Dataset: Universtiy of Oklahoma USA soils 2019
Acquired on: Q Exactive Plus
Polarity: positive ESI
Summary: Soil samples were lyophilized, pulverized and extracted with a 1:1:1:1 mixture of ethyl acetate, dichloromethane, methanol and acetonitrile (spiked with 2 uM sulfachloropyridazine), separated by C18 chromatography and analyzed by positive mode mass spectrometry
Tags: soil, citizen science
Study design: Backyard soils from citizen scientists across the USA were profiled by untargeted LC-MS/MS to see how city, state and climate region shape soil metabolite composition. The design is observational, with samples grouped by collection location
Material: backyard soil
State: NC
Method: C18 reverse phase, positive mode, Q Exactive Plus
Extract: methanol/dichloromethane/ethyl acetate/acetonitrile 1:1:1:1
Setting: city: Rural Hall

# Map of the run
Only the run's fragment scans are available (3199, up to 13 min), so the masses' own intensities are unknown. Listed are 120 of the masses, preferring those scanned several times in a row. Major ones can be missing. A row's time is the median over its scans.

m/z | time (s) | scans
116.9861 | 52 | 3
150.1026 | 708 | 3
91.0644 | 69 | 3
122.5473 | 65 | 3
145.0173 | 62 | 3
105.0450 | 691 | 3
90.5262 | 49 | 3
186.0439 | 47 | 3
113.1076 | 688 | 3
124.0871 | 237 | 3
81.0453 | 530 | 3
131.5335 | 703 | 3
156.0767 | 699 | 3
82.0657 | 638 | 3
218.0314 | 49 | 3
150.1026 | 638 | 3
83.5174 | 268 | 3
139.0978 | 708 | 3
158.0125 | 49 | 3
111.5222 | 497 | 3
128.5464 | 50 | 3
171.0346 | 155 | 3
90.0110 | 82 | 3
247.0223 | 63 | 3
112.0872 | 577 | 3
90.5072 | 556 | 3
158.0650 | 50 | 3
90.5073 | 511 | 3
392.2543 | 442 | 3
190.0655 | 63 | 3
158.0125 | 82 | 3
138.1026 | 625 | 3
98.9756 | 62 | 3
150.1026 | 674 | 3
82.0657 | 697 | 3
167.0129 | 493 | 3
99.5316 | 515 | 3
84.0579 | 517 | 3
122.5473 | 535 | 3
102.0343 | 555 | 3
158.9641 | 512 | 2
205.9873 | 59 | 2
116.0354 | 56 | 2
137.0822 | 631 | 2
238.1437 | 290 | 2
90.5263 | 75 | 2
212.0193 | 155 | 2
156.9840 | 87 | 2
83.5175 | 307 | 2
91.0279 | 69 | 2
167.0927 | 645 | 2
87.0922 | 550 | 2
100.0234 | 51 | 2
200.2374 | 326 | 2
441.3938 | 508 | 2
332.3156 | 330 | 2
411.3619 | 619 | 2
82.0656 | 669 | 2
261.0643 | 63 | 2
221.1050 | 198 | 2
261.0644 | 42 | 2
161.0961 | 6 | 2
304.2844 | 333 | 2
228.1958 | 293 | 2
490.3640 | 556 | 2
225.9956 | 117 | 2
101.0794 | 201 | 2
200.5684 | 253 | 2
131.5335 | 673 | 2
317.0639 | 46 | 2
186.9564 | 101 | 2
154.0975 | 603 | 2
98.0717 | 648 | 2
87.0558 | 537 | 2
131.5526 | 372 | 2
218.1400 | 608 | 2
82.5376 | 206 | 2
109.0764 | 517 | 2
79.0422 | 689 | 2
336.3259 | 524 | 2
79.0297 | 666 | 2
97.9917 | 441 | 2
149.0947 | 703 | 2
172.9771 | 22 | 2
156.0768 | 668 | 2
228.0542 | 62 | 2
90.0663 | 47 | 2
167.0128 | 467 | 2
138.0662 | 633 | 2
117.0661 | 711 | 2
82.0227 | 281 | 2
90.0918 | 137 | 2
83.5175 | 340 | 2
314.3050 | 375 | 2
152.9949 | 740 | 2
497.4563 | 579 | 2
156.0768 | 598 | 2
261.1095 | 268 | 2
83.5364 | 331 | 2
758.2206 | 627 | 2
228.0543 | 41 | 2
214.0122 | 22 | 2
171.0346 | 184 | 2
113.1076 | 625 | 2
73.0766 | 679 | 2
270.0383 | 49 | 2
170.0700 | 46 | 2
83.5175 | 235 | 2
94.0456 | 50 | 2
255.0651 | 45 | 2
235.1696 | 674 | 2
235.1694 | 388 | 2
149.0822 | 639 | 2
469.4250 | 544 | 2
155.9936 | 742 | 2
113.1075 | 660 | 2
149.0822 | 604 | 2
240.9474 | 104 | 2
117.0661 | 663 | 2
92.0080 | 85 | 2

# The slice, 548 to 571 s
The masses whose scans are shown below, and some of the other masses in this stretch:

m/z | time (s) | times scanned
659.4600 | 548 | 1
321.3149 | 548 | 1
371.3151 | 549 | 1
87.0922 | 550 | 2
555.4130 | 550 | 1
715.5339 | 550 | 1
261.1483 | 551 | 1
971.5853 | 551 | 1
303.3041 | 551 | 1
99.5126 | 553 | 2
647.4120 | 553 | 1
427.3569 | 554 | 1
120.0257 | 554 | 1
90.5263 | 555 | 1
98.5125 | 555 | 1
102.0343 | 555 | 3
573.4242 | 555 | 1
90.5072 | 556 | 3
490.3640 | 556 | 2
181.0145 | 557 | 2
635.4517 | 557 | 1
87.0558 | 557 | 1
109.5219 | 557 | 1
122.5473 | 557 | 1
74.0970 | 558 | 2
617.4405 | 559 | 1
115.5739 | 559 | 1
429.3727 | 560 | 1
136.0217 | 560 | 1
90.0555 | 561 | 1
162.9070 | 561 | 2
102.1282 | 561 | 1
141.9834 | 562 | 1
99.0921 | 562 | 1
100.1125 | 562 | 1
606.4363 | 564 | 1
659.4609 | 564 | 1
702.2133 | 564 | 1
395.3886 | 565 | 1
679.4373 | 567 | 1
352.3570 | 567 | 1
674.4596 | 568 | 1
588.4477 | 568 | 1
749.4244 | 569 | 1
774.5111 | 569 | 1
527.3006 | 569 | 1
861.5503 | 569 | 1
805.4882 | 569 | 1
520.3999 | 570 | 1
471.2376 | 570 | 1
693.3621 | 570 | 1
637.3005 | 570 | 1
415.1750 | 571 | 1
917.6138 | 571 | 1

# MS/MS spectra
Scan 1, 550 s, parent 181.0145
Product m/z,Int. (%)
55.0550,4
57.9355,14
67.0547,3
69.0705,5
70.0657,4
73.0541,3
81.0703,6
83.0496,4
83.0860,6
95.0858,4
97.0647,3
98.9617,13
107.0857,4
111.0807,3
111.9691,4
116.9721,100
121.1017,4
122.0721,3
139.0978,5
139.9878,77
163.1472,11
Reads as inorganic or metal-containing ion. (p = 0.80)

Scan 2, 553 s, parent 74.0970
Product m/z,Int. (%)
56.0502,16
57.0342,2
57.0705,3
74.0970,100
Ion formula C4H12N+; adduct and structure open.

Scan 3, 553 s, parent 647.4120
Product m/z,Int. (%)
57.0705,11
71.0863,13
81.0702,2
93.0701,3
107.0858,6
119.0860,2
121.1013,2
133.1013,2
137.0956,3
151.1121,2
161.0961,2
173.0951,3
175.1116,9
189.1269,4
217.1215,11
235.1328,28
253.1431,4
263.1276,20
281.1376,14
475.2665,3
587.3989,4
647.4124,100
Tentative composition C35H60NaO9+. A better scan would help confirm this. (p = 0.74).
Peak formulas, by exact mass: 57.0705 = C4H9+ | 71.0863 = C5H11+ | 81.0702 = C6H9+ | 93.0701 = C7H9+ | 107.0858 = C8H11+ | 119.0860 = C9H11+ | 121.1013 = C9H13+ | 133.1013 = C10H13+ | 137.0956 = C9H13O+ | 151.1121 = C10H15O+ | 161.0961 = C11H13O+ | 175.1116 = C12H15O+ | 189.1269 = C13H17O+ | 235.1328 = C14H19O3+ | 253.1431 = C14H21O4+ | 263.1276 = C15H19O4+ | 475.2665 = C25H40NaO7+ | 587.3989 = C35H55O7+ | 647.4124 = C35H60NaO9+ (precursor)

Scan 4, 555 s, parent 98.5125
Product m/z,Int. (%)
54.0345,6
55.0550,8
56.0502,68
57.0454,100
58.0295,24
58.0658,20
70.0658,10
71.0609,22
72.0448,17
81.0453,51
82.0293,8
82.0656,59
Not annotated.

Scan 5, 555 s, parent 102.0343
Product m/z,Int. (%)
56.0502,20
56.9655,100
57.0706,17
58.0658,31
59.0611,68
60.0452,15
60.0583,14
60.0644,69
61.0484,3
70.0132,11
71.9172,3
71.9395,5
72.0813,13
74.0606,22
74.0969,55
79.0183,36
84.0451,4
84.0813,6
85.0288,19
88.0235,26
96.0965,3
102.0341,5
No annotation.

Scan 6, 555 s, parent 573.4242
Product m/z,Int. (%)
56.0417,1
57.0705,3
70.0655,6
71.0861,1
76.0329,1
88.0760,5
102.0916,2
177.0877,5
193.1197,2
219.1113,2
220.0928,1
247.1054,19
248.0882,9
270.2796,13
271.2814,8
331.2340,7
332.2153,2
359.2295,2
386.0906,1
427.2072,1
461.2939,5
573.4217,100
Tentative composition C32H58N2NaO5+. Another ion of the same compound would help confirm this. (p = 0.70).
Peak formulas, by exact mass: 57.0705 = C4H9+ | 70.0655 = C4H8N+ | 71.0861 = C5H11+ | 88.0760 = C4H10NO+ | 102.0916 = C5H12NO+ | 177.0877 = C6H13N2O4+ | 219.1113 = C10H16N2NaO2+ | 247.1054 = C11H16N2NaO3+ | 270.2796 = C17H36NO+ | 359.2295 = C19H32N2NaO3+ | 573.4217 = C32H58N2NaO5+ (precursor)

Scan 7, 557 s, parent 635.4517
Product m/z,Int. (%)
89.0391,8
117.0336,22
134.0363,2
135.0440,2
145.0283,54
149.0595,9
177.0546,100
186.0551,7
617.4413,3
[M+H]+ of C37H62O8; a weak lead is COc1cc(C=CC(=O)OCCCCCCCCCCCCCCCCCCCCCCCC(=O)OCC(O)CO)ccc1O or something close to it. (p = 0.54). Likely class: Cinnamic acids and derivatives.
Peak formulas, by exact mass: 89.0391 = C7H5+ | 117.0336 = C8H5O+ | 145.0283 = C9H5O2+ | 149.0595 = C9H9O2+ | 177.0546 = C10H9O3+

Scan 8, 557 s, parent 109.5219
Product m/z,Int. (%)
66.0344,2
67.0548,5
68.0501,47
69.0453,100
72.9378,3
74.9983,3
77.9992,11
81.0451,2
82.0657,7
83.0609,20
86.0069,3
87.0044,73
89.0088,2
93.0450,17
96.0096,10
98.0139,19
Not annotated.

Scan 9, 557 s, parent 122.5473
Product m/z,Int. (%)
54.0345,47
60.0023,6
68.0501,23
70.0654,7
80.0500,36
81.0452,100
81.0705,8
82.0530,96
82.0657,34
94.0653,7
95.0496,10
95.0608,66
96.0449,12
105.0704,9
No annotation.

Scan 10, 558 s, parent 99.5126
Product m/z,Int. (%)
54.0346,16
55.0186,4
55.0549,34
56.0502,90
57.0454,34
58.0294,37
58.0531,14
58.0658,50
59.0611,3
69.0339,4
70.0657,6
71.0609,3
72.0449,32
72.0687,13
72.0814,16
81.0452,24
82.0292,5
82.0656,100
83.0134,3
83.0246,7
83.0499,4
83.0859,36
No annotation.

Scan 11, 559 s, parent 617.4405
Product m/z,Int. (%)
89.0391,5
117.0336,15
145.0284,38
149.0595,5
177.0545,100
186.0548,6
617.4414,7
Appears at about the same time as scan 7, and together they fit one molecule, C37H62O8, as [M+H]+ there and [M+H-H2O]+ here. Without that clue: [M+H]+ of C37H60O7; a weak lead is COc1cc(C=CC(=O)OCC2COC(=O)CCCCCCCCCCCCCCCCCCCCCCCO2)ccc1O or something close to it. (p = 0.51).
Candidates, with the chance of each: 32% COc1cc(C=CC(=O)OCC2COC(=O)CCCCCCCCCCCCCCCCCCCCCCCO2)ccc1O as [M+H]+ | 9% COc1cc(C=CC(=O)OCCCCCCCCCCCCCCCCCCCCCCCC(=O)OCC(O)CO)ccc1O as [M+H-H2O]+ | 59% not listed
Peak formulas, by exact mass: 89.0391 = C7H5+ | 117.0336 = C8H5O+ | 145.0284 = C9H5O2+ | 149.0595 = C9H9O2+ | 177.0545 = C10H9O3+ | 617.4414 = C37H61O7+ (precursor)

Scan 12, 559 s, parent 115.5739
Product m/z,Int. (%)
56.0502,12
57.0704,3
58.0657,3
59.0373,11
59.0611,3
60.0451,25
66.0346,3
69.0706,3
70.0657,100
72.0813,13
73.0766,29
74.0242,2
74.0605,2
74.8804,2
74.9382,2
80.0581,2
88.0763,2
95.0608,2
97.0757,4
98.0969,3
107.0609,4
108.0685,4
No confident match or formula.

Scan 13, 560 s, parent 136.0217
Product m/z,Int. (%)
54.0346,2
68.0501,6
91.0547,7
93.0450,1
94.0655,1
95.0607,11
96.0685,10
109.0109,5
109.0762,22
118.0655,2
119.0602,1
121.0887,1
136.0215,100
Tentative composition C7H6NS+. This spectrum alone may not be enough to confirm it.

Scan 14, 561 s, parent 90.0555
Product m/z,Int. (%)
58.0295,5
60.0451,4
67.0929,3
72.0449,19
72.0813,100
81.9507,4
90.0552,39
Ion formula C3H8NO2+; adduct and structure open.

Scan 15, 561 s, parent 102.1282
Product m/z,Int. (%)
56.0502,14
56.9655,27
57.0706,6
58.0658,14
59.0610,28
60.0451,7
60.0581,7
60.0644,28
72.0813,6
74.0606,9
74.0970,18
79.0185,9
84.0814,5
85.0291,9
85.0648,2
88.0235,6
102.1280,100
Tentative composition C6H16N+.

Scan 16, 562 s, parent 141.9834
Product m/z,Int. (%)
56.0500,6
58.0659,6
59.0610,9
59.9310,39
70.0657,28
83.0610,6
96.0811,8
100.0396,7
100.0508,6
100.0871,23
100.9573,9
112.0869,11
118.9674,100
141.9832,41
Unknown.

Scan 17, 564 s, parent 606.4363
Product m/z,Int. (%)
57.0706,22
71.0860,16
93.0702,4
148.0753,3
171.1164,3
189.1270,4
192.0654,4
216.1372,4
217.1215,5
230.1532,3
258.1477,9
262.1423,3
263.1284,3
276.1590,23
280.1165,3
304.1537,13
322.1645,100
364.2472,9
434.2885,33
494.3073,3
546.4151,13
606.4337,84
Losses from the precursor: C2H4O2 to 546.4151. Low-mass fragments fit 71.0860 C5H11+, 57.0706 C4H9+.

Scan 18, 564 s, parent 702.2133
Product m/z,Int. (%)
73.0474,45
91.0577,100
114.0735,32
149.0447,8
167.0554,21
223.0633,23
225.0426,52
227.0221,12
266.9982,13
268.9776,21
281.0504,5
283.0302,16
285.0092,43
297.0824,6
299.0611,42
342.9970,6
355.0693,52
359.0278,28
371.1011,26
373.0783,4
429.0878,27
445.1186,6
Reads as siloxane background ion. (p = 0.95)

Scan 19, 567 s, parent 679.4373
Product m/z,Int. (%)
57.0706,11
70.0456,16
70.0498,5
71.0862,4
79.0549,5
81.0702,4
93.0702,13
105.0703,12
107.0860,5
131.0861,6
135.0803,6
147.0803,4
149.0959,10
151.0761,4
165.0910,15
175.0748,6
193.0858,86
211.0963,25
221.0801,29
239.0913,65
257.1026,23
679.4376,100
Low-mass fragments fit 131.0861 C10H11+, 107.0860 C8H11+, 105.0703 C8H9+, 93.0702 C7H9+, 79.0549 C6H7+, 57.0706 C4H9+. Candidate ion formulas, none certain: C36H64NaO10+, score 0.11.

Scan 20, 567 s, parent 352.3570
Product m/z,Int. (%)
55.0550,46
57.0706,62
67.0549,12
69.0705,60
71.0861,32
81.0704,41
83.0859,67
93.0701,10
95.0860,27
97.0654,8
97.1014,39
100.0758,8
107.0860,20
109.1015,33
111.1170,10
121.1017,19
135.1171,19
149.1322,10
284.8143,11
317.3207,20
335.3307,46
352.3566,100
Ion C23H46NO+, likely [M+H]+ of C23H45NO; structure open. (p = 0.92). Likely class: Fatty Acyls.
Peak formulas, by exact mass: 55.0550 = C4H7+ | 57.0706 = C4H9+ | 67.0549 = C5H7+ | 69.0705 = C5H9+ | 71.0861 = C5H11+ | 81.0704 = C6H9+ | 83.0859 = C6H11+ | 93.0701 = C7H9+ | 95.0860 = C7H11+ | 97.0654 = C6H9O+ | 97.1014 = C7H13+ | 100.0758 = C5H10NO+ | 107.0860 = C8H11+ | 109.1015 = C8H13+ | 111.1170 = C8H15+ | 121.1017 = C9H13+ | 135.1171 = C10H15+ | 149.1322 = C11H17+ | 317.3207 = C23H41+ (loss of H2O + NH3) | 335.3307 = C23H43O+ (loss of NH3) | 352.3566 = C23H46NO+ (precursor)

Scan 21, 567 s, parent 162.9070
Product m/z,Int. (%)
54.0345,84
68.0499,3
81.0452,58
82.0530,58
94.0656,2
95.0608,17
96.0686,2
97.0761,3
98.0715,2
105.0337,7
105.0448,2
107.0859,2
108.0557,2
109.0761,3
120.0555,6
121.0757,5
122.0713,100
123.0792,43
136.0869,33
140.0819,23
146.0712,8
No annotation.

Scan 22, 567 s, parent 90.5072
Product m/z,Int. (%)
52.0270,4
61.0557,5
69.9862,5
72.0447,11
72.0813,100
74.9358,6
Unassigned.

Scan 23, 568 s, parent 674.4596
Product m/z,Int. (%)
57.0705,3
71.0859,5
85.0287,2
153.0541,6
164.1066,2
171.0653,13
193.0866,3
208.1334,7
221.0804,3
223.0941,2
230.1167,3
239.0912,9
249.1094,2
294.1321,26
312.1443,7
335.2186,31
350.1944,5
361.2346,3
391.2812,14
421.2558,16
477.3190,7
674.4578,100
Low-mass fragments fit 85.0287 C4H5O2+, 71.0859 C5H11+, 57.0705 C4H9+. Candidate ion formulas, none certain: C37H65NNaO8+, score 0.17.

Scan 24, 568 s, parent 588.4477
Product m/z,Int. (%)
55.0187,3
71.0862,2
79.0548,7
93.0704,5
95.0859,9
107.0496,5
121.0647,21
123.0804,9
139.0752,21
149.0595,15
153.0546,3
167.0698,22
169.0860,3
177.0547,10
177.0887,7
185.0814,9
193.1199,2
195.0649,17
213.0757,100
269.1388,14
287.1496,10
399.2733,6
Ion C32H62NO8+, likely [M+NH4]+ of C32H58O8; structure open. (p = 0.86). Likely class: Carboxylic acids and derivatives.
Candidates for C32H58O8 [M+NH4]+, with the chance of each: 27% tris(2-ethylhexyl) 2-acetyloxypropane-1,2,3-tricarboxylate, CCCCC(CC)COC(=O)CC(CC(=O)OCC(CC)CCCC)(OC(C)=O)C(=O)OCC(CC)CCCC | 73% not listed
Peak formulas, by exact mass: 79.0548 = C6H7+ | 93.0704 = C7H9+ | 95.0859 = C7H11+ | 107.0496 = C7H7O+ | 121.0647 = C8H9O+ | 123.0804 = C8H11O+ | 139.0752 = C8H11O2+ | 149.0595 = C9H9O2+ | 167.0698 = C9H11O3+ | 177.0547 = C10H9O3+ | 185.0814 = C9H13O4+ | 195.0649 = C10H11O4+ | 213.0757 = C10H13O5+ | 269.1388 = C14H21O5+ | 287.1496 = C14H23O6+ | 399.2733 = C22H39O6+

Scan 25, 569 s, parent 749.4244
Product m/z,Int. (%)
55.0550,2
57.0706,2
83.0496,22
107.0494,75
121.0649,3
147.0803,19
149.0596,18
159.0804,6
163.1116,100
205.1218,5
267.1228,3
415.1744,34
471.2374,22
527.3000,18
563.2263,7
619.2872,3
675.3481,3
Candidate ion formulas, none certain: C44H61O10+, score 0.71; C39H61N2O12+, score 0.13. If right, neutral C44H60O10, [M+H]+. Under C44H61O10+: fragments: 563.2263 C32H35O9+, 527.3000 C31H43O7+, 471.2374 C27H35O7+, 415.1744 C23H27O7+, 205.1218 C13H17O2+, 163.1116 C11H15O+, 159.0804 C11H11O+, 149.0596 C9H9O2+, 147.0803 C10H11O+, 107.0494 C7H7O+, 83.0496 C5H7O+.

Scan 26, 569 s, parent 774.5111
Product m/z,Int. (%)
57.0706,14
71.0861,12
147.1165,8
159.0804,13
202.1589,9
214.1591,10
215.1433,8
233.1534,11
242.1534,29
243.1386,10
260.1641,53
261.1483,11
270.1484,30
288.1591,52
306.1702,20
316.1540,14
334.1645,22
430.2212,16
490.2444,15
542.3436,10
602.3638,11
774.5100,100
Low-mass fragments fit 147.1165 C11H15+, 71.0861 C5H11+, 57.0706 C4H9+.

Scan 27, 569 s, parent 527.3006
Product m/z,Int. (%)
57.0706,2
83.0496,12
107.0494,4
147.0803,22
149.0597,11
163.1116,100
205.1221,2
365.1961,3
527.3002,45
Candidate ion formulas, none certain: C31H43O7+, score 0.82. Under C31H43O7+: assigned ions: 163.1116 C11H15O+, 149.0597 C9H9O2+, 147.0803 C10H11O+, 83.0496 C5H7O+.

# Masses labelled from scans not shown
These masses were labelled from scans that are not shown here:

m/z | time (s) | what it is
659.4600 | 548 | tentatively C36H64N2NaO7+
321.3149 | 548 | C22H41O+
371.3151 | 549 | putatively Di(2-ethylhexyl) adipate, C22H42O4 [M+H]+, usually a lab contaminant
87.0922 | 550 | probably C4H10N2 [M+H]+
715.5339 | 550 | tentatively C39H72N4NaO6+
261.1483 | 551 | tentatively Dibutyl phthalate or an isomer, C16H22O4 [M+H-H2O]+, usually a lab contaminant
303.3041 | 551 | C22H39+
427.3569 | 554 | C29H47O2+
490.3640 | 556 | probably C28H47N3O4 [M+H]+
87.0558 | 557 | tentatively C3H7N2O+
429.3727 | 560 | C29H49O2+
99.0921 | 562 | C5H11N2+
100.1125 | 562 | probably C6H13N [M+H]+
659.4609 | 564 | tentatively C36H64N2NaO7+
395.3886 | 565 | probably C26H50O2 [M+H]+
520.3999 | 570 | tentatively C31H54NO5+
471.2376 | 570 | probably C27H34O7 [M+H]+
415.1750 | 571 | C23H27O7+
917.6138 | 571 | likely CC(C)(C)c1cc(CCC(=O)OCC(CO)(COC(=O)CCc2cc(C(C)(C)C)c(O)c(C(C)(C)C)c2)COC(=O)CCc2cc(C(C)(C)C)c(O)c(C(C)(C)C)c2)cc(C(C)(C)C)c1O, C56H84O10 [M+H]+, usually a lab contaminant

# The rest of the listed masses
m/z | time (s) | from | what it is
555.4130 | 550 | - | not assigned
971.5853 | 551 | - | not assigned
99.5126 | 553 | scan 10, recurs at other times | not assigned (perhaps background, or a peak's tail)
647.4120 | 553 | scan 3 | tentatively C35H60NaO9+
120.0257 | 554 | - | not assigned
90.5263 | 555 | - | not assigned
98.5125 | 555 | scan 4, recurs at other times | not assigned (perhaps background, or a peak's tail)
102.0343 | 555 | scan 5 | not assigned
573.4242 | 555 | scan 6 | tentatively C32H58N2NaO5+
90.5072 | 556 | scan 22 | not assigned
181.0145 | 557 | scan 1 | probably an inorganic or metal-containing ion
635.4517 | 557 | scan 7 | tentatively COc1cc(C=CC(=O)OCCCCCCCCCCCCCCCCCCCCCCCC(=O)OCC(O)CO)ccc1O or an isomer, C37H62O8 [M+H]+
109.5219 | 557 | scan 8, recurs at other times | not assigned (perhaps background, or a peak's tail)
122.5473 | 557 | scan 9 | not assigned
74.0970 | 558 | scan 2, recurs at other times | probably C4H12N+ (perhaps background, or a peak's tail)
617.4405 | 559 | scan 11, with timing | tentatively COc1cc(C=CC(=O)OCC2COC(=O)CCCCCCCCCCCCCCCCCCCCCCCO2)ccc1O or an isomer, C37H60O7 [M+H]+, though it may just be [M+H-H2O]+ of the molecule that gives 635.4517 (C37H62O8)
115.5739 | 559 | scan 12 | not assigned
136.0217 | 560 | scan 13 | tentatively C7H6NS+
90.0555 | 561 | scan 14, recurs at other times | probably C3H8NO2+ (perhaps background, or a peak's tail)
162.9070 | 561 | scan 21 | not assigned
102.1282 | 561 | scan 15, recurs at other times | tentatively C6H16N+ (perhaps background, or a peak's tail)
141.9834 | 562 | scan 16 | not assigned
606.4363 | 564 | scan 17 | not assigned
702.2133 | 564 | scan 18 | probably a siloxane background ion
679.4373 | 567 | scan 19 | not assigned
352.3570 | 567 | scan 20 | probably C23H45NO [M+H]+
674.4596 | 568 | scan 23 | not assigned
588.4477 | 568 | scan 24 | probably C32H58O8 [M+NH4]+
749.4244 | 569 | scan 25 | not assigned
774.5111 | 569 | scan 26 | not assigned
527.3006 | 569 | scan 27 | not assigned
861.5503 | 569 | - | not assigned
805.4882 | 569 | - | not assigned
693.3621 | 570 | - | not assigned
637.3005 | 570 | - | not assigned